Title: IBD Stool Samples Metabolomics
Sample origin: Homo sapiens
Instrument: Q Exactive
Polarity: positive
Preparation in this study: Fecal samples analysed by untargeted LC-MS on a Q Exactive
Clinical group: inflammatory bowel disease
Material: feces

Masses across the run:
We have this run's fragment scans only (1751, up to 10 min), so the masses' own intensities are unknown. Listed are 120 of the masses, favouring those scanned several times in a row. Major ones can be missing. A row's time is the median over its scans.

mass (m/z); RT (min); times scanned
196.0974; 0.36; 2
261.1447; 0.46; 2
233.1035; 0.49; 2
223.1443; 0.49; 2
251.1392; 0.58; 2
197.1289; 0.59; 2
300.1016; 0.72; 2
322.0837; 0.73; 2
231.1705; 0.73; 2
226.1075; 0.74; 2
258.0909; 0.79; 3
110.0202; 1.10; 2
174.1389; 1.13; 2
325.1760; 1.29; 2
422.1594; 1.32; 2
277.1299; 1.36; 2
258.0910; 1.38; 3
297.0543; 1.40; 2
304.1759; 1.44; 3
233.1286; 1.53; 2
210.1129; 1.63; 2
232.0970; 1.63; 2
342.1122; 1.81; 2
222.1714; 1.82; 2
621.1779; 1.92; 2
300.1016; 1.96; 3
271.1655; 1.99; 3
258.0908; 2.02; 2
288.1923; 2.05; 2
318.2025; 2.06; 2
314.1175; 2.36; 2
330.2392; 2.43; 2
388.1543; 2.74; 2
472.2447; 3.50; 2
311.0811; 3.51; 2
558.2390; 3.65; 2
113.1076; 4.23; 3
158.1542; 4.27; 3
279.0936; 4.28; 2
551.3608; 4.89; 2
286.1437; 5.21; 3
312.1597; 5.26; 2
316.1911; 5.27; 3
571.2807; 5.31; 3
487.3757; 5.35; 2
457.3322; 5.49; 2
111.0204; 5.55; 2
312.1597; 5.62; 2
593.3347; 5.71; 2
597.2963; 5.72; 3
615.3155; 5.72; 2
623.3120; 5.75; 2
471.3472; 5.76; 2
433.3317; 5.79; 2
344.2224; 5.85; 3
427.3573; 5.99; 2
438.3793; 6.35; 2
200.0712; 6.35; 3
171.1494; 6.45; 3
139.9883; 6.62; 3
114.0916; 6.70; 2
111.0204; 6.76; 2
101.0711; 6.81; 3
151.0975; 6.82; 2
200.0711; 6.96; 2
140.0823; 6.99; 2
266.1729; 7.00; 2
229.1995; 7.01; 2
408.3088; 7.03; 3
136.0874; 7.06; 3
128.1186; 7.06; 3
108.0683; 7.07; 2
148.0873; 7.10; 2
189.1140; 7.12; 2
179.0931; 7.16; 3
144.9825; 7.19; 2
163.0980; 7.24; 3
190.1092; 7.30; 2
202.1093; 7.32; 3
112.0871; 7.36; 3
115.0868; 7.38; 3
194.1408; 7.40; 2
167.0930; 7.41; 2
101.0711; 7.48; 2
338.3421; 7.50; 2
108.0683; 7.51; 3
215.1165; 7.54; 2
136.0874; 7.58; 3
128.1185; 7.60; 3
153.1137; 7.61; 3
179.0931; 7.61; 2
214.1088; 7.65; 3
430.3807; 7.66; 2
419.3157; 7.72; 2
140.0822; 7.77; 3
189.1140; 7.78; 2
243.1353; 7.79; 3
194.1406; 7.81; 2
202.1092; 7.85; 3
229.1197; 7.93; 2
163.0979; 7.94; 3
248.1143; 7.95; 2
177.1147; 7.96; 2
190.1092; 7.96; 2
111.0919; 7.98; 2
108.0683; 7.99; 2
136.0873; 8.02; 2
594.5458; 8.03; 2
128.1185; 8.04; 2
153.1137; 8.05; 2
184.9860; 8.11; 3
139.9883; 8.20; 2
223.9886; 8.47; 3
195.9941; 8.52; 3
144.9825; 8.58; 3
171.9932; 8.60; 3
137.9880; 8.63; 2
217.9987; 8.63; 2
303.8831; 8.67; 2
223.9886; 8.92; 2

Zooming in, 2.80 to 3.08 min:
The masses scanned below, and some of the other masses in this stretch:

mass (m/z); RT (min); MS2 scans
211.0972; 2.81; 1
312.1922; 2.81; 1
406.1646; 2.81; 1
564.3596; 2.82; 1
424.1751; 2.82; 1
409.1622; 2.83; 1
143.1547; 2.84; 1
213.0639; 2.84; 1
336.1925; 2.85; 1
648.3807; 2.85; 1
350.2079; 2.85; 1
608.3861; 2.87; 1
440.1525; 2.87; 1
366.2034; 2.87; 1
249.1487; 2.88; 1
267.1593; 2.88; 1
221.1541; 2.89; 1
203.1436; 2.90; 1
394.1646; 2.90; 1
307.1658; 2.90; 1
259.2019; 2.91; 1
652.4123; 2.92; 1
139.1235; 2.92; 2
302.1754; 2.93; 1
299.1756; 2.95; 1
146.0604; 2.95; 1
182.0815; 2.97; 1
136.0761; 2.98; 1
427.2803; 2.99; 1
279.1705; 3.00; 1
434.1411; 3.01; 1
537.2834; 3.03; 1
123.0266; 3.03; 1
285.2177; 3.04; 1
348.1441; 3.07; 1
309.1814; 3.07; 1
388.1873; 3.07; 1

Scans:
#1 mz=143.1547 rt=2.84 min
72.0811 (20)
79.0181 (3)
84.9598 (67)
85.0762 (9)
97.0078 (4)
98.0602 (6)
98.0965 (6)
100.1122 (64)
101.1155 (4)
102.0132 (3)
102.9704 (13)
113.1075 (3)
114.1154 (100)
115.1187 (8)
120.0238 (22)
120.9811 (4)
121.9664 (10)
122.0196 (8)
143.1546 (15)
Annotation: Ion C8H19N2+, likely [M+H]+ of C8H18N2; structure open. Confidence 0.74.
Annotated peaks:
143.1546 C8H19N2+ precursor
100.1122 C6H14N+ (C2H5N lost)
98.0965 C6H12N+ (C2H7N lost)
85.0762 C4H9N2+ (C4H10 lost)
72.0811 C4H10N+ (C4H9N lost)

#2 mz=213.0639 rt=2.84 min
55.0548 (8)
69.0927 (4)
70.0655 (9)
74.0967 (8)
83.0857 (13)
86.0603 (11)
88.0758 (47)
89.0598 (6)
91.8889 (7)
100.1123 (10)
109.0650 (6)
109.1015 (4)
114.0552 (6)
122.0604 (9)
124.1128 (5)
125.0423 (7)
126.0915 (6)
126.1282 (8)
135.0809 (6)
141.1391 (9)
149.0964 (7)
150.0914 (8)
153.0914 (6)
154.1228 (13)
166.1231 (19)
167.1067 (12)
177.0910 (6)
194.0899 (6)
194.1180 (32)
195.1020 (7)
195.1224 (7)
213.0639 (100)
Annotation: Low-mass fragments fit 122.0604 C7H8NO+, 114.0552 C5H8NO2+, 109.0650 C7H9O+, 89.0598 C4H9O2+, 88.0758 C4H10NO+, 86.0603 C4H8NO+, 74.0967 C4H12N+, 70.0655 C4H8N+, 55.0548 C4H7+. Often a marker: 70.0655 (proline immonium); isomers are possible.

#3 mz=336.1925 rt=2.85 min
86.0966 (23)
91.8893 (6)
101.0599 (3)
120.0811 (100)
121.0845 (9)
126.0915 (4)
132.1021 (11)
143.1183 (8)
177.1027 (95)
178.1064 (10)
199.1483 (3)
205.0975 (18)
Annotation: Ion C17H26N3O4+, likely [M+H]+ of C17H25N3O4; structure open. Confidence 0.98.
Annotated peaks:
205.0975 C11H13N2O2+
177.1027 C10H13N2O+
143.1183 C7H15N2O+
132.1021 C6H14NO2+
126.0915 C7H12NO+
120.0811 C8H10N+
86.0966 C5H12N+
Chance of each structure for C17H25N3O4 [M+H]+:
Gly-Phe-Leu, CC(C)CC(NC(=O)C(Cc1ccccc1)NC(=O)CN)C(=O)O 0.20
Gly-Phe-Ile, CCC(C)C(NC(=O)C(Cc1ccccc1)NC(=O)CN)C(=O)O 0.06
Phe-Gly-Leu, CC(C)CC(NC(=O)CNC(=O)C(N)Cc1ccccc1)C(=O)O 0.03
something else 0.71

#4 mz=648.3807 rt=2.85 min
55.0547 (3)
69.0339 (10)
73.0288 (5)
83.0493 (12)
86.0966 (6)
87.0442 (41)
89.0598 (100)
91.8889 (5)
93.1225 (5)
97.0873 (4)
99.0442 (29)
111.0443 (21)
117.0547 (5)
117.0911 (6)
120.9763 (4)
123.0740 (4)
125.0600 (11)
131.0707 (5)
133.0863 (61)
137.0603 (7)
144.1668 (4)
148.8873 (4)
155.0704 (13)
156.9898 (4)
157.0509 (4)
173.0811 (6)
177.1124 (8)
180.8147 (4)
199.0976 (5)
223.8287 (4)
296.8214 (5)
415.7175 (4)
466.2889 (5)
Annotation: Ion C28H58NO15+, likely [M+NH4]+ of C28H54O15; structure open. Confidence 0.92.
Annotated peaks:
199.0976 C10H15O4+
177.1124 C8H17O4+
173.0811 C8H13O4+
155.0704 C8H11O3+
137.0603 C8H9O2+
133.0863 C6H13O3+
131.0707 C6H11O3+
125.0600 C7H9O2+
117.0911 C6H13O2+
117.0547 C5H9O3+
111.0443 C6H7O2+
99.0442 C5H7O2+
89.0598 C4H9O2+
87.0442 C4H7O2+
83.0493 C5H7O+
73.0288 C3H5O2+
69.0339 C4H5O+
Chance of each structure for C28H54O15 [M+NH4]+:
OCCOCCOCCOCCOCCOCCOC1COC2C(OCCOCCOCCOCCOCCO)COC12 (in silico) 0.14
something else 0.86

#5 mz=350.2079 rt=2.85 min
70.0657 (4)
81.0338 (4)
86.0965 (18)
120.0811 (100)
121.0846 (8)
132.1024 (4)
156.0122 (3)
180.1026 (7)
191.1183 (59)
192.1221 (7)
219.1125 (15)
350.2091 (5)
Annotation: Ion C18H28N3O4+, likely [M+H]+ of C18H27N3O4; structure open. Confidence 0.96.
Annotated peaks:
350.2091 C18H28N3O4+ precursor
219.1125 C12H15N2O2+
191.1183 C11H15N2O+
180.1026 C10H14NO2+
132.1024 C6H14NO2+
120.0811 C8H10N+
86.0965 C5H12N+
Chance of each structure for C18H27N3O4 [M+H]+:
Ala-Phe-Leu, CC(C)CC(NC(=O)C(Cc1ccccc1)NC(=O)C(C)N)C(=O)O 0.16
Ala-Phe-Ile, CCC(C)C(NC(=O)C(Cc1ccccc1)NC(=O)C(C)N)C(=O)O 0.12
something else 0.72

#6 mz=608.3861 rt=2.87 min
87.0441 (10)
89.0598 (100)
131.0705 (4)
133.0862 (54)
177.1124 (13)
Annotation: Formula C26H54O14, ion [M+NH4]+. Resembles HO-PEG13-OH (C(COCCOCCOCCOCCOCCOCCOCCOCCOCCOCCOCCO)OCCO) but not peak for peak; possibly an isomer.
Annotated peaks:
177.1124 C8H17O4+
133.0862 C6H13O3+
89.0598 C4H9O2+
87.0441 C4H7O2+

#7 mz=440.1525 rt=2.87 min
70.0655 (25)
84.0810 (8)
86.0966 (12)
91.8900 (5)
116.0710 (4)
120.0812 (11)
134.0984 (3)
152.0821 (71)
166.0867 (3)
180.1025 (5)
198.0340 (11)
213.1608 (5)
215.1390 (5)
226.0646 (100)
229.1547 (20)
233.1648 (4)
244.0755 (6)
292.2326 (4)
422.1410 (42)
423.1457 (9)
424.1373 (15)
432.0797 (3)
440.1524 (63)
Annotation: Low-mass fragments fit 152.0821 C7H10N3O+, 120.0812 C8H10N+, 86.0966 C5H12N+, 84.0810 C5H10N+, 70.0655 C4H8N+. Often a marker: 70.0655 (proline immonium); isomers are possible. Candidate ion formulas, none certain: C16H30N3O7S2+ 0.13.

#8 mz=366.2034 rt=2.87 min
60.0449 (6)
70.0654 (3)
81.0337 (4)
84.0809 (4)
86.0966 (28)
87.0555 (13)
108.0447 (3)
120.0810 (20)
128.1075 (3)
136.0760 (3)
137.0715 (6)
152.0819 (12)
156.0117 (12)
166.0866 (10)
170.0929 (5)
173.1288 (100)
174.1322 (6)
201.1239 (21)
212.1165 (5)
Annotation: Tentatively Ser-Leu-Phe, CC(C)CC(NC(=O)C(N)CO)C(=O)NC(Cc1ccccc1)C(=O)O or a related isomer (C18H27N3O5, [M+H]+). Confidence 0.53. Likely class: Polypeptides.
Annotated peaks:
201.1239 C9H17N2O3+
173.1288 C8H17N2O2+
170.0929 C7H12N3O2+
166.0866 C9H12NO2+
152.0819 C7H10N3O+
137.0715 C7H9N2O+
120.0810 C8H10N+
87.0555 C3H7N2O+
86.0966 C5H12N+
81.0337 C5H5O+
60.0449 C2H6NO+
Chance of each structure for C18H27N3O5 [M+H]+:
Ser-Leu-Phe, CC(C)CC(NC(=O)C(N)CO)C(=O)NC(Cc1ccccc1)C(=O)O 0.26
Ser-Ile-Phe, CCC(C)C(NC(=O)C(N)CO)C(=O)NC(Cc1ccccc1)C(=O)O 0.07
something else 0.67

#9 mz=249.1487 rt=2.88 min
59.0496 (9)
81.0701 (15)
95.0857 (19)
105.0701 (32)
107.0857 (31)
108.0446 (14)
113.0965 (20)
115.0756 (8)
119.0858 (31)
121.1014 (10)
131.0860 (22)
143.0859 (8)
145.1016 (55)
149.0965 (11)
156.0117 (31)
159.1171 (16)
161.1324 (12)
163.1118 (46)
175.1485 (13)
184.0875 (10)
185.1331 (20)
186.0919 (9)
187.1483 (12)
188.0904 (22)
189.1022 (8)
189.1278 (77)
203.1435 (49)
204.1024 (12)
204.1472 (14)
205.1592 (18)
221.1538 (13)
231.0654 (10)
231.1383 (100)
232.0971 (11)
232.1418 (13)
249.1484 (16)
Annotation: Composition C15H21O3+; not identified further. Confidence 1.00.
Annotated peaks:
249.1484 C15H21O3+ precursor
231.1383 C15H19O2+ (H2O lost)
221.1538 C14H21O2+ (CO lost)
205.1592 C14H21O+ (CO2 lost)
203.1435 C14H19O+ (CH2O2 lost)
189.1278 C13H17O+ (C2H4O2 lost)
187.1483 C14H19+ (CH2O3 lost)
185.1331 C14H17+ (CH2O2 + H2O lost)
175.1485 C13H19+ (C2H2O3 lost)
163.1118 C11H15O+ (C4H6O2 lost)
161.1324 C12H17+ (C3H4O3 lost)
159.1171 C12H15+ (C3H6O3 lost)
149.0965 C10H13O+
145.1016 C11H13+
143.0859 C11H11+
131.0860 C10H11+
121.1014 C9H13+
119.0858 C9H11+
115.0756 C6H11O2+
113.0965 C7H13O+
107.0857 C8H11+
105.0701 C8H9+
95.0857 C7H11+
81.0701 C6H9+
59.0496 C3H7O+

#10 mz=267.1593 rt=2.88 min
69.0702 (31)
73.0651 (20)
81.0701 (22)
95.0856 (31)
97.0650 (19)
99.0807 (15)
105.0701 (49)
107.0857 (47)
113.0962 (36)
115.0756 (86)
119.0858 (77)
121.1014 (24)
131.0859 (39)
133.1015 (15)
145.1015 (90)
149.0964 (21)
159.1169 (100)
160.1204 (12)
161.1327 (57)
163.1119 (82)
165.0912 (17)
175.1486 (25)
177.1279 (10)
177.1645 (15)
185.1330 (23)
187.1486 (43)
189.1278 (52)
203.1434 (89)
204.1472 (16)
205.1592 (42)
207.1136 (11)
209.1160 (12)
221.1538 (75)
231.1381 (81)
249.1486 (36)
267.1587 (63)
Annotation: Composition C15H23O4+; not identified further. Confidence 1.00.
Annotated peaks:
267.1587 C15H23O4+ precursor
249.1486 C15H21O3+ (H2O lost)
231.1381 C15H19O2+ (2 H2O lost)
221.1538 C14H21O2+ (CH2O2 lost)
205.1592 C14H21O+ (CH2O3 lost)
203.1434 C14H19O+ (CH2O2 + H2O lost)
189.1278 C13H17O+ (C2H6O3 lost)
187.1486 C14H19+ (CH4O4 lost)
185.1330 C14H17+
177.1645 C13H21+ (C2H2O4 lost)
177.1279 C12H17O+ (C3H6O3 lost)
175.1486 C13H19+ (C2H4O4 lost)
165.0912 C10H13O2+
163.1119 C11H15O+
161.1327 C12H17+
159.1169 C12H15+
149.0964 C10H13O+
145.1015 C11H13+
133.1015 C10H13+
131.0859 C10H11+
121.1014 C9H13+
119.0858 C9H11+
115.0756 C6H11O2+
113.0962 C7H13O+
107.0857 C8H11+
105.0701 C8H9+
99.0807 C6H11O+
97.0650 C6H9O+
95.0856 C7H11+
81.0701 C6H9+
73.0651 C4H9O+
69.0702 C5H9+

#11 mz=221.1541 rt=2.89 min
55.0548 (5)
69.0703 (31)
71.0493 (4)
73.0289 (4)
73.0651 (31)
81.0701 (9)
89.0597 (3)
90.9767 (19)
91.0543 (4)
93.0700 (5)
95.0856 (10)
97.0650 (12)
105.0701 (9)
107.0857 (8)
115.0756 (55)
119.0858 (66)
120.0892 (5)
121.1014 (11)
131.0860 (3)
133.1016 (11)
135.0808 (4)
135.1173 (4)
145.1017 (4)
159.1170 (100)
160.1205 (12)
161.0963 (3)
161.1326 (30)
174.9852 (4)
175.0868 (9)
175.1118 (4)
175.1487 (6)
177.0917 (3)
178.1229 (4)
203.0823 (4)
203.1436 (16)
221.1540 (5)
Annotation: Composition C14H21O2+; not identified further. Confidence 1.00.
Annotated peaks:
221.1540 C14H21O2+ precursor
203.1436 C14H19O+ (H2O lost)
175.1487 C13H19+ (CH2O2 lost)
175.1118 C12H15O+ (C2H6O lost)
161.1326 C12H17+ (C2H4O2 lost)
159.1170 C12H15+ (C2H6O2 lost)
145.1017 C11H13+ (C3H8O2 lost)
133.1016 C10H13+ (C4H8O2 lost)
121.1014 C9H13+
119.0858 C9H11+
115.0756 C6H11O2+
107.0857 C8H11+
105.0701 C8H9+
97.0650 C6H9O+
95.0856 C7H11+
93.0700 C7H9+
81.0701 C6H9+
73.0651 C4H9O+
71.0493 C4H7O+
69.0703 C5H9+
55.0548 C4H7+

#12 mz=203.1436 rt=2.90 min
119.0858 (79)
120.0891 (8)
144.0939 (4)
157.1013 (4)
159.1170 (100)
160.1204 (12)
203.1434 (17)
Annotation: Composition C14H19O+; not identified further. Confidence 0.99.
Annotated peaks:
203.1434 C14H19O+ precursor
159.1170 C12H15+ (C2H4O lost)
157.1013 C12H13+ (C2H6O lost)
119.0858 C9H11+ (C5H8O lost)

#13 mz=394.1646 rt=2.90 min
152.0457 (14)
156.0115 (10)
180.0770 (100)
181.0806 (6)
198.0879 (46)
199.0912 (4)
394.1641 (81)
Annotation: Low-mass fragments fit 152.0457 C6H6N3O2+. Candidate ion formulas, none certain: C15H28N3O7S+ 0.40.

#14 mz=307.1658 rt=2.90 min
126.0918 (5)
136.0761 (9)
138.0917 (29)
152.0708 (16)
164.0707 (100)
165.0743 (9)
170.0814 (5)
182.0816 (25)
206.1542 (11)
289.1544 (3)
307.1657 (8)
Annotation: Composition C16H23N2O4+; not identified further. Confidence 0.99.
Annotated peaks:
307.1657 C16H23N2O4+ precursor
206.1542 C13H20NO+
182.0816 C9H12NO3+
170.0814 C8H12NO3+
164.0707 C9H10NO2+
152.0708 C8H10NO2+
138.0917 C8H12NO+
136.0761 C8H10NO+
126.0918 C7H12NO+

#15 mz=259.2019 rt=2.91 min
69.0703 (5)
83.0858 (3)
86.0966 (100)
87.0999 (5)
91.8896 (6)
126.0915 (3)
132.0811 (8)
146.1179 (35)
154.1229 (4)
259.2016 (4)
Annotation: Ion C13H27N2O3+, likely [M+H]+ of C13H26N2O3; structure open. Confidence 0.97. Likely class: Carboxylic acids and derivatives.
Annotated peaks:
259.2016 C13H27N2O3+ precursor
146.1179 C7H16NO2+
132.0811 C9H10N+
86.0966 C5H12N+
69.0703 C5H9+

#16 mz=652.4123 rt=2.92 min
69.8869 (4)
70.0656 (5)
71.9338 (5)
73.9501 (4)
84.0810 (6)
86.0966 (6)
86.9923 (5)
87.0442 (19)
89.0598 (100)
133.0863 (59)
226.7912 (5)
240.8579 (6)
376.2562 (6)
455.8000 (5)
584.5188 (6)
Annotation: Likely HO-PEG14-OH, OCCOCCOCCOCCOCCOCCOCCOCCOCCOCCOCCOCCOCCOCCO (C28H58O15, [M+NH4]+). Confidence 0.82. Likely class: Organooxygen compounds.
Annotated peaks:
133.0863 C6H13O3+ (piece *CCOCCOCCO)
89.0598 C4H9O2+ (piece *CCOCCO)
87.0442 C4H7O2+
Chance of each structure for C28H58O15 [M+NH4]+:
HO-PEG14-OH, OCCOCCOCCOCCOCCOCCOCCOCCOCCOCCOCCOCCOCCOCCO 0.82
something else 0.18

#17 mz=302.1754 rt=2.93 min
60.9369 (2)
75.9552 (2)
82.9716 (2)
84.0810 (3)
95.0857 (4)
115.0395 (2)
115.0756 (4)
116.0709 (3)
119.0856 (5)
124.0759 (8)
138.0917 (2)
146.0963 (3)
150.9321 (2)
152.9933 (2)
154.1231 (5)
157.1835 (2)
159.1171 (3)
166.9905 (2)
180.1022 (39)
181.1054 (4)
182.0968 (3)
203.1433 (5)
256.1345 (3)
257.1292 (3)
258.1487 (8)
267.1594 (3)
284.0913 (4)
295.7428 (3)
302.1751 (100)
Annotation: Ion C18H24NO3+, likely [M+H]+ of C18H23NO3; structure open. Confidence 0.77.
Annotated peaks:
302.1751 C18H24NO3+ precursor
258.1487 C16H20NO2+ (C2H4O lost)
256.1345 C16H18NO2+ (C2H6O lost)
203.1433 C14H19O+ (C4H5NO2 lost)
182.0968 C13H12N+
180.1022 C10H14NO2+
159.1171 C12H15+
154.1231 C9H16NO+
146.0963 C10H12N+
138.0917 C8H12NO+
124.0759 C7H10NO+
119.0856 C9H11+
116.0709 C5H10NO2+
115.0756 C6H11O2+
115.0395 C5H7O3+
95.0857 C7H11+
84.0810 C5H10N+

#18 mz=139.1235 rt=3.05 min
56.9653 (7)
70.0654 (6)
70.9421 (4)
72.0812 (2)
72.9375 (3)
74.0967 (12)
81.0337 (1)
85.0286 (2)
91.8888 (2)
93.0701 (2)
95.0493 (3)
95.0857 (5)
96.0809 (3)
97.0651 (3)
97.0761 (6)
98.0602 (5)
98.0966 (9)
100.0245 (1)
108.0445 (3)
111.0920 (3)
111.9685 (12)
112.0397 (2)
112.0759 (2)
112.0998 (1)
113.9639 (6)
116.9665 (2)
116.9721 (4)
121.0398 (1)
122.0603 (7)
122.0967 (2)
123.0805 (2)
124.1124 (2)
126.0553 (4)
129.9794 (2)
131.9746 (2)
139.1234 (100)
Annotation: Tentative composition C8H15N2+. A better scan would help confirm this.

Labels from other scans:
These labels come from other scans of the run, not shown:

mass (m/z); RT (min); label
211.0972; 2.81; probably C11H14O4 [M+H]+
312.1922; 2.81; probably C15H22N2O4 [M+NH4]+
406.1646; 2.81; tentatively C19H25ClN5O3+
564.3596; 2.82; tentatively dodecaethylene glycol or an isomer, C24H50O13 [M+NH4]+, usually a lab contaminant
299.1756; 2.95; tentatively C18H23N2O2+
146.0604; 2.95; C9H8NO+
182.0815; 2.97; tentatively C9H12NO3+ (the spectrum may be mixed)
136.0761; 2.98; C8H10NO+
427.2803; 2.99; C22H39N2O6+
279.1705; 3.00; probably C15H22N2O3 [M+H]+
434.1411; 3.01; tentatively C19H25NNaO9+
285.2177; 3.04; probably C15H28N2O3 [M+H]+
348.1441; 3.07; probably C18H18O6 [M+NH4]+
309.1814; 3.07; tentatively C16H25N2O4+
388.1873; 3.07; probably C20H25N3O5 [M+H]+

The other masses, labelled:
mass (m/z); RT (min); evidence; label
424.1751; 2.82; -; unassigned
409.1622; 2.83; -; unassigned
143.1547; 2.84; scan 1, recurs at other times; probably C8H18N2 [M+H]+ (perhaps background, or a peak's tail)
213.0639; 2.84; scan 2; unassigned
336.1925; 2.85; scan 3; probably C17H25N3O4 [M+H]+
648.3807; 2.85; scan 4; probably C28H54O15 [M+NH4]+
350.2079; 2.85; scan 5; probably C18H27N3O4 [M+H]+
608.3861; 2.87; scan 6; tentatively HO-PEG13-OH or an isomer, C26H54O14 [M+NH4]+, usually a lab contaminant
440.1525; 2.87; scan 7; unassigned
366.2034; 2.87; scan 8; tentatively Ser-Leu-Phe or an isomer, C18H27N3O5 [M+H]+
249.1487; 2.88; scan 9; C15H21O3+
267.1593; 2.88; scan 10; C15H23O4+
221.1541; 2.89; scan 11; C14H21O2+
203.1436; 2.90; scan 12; C14H19O+
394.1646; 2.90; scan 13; unassigned
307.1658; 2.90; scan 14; C16H23N2O4+
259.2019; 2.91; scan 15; probably C13H26N2O3 [M+H]+
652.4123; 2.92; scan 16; likely HO-PEG14-OH, C28H58O15 [M+NH4]+, usually a lab contaminant
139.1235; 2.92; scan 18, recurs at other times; tentatively C8H15N2+ (perhaps background, or a peak's tail)
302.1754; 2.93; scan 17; probably C18H23NO3 [M+H]+
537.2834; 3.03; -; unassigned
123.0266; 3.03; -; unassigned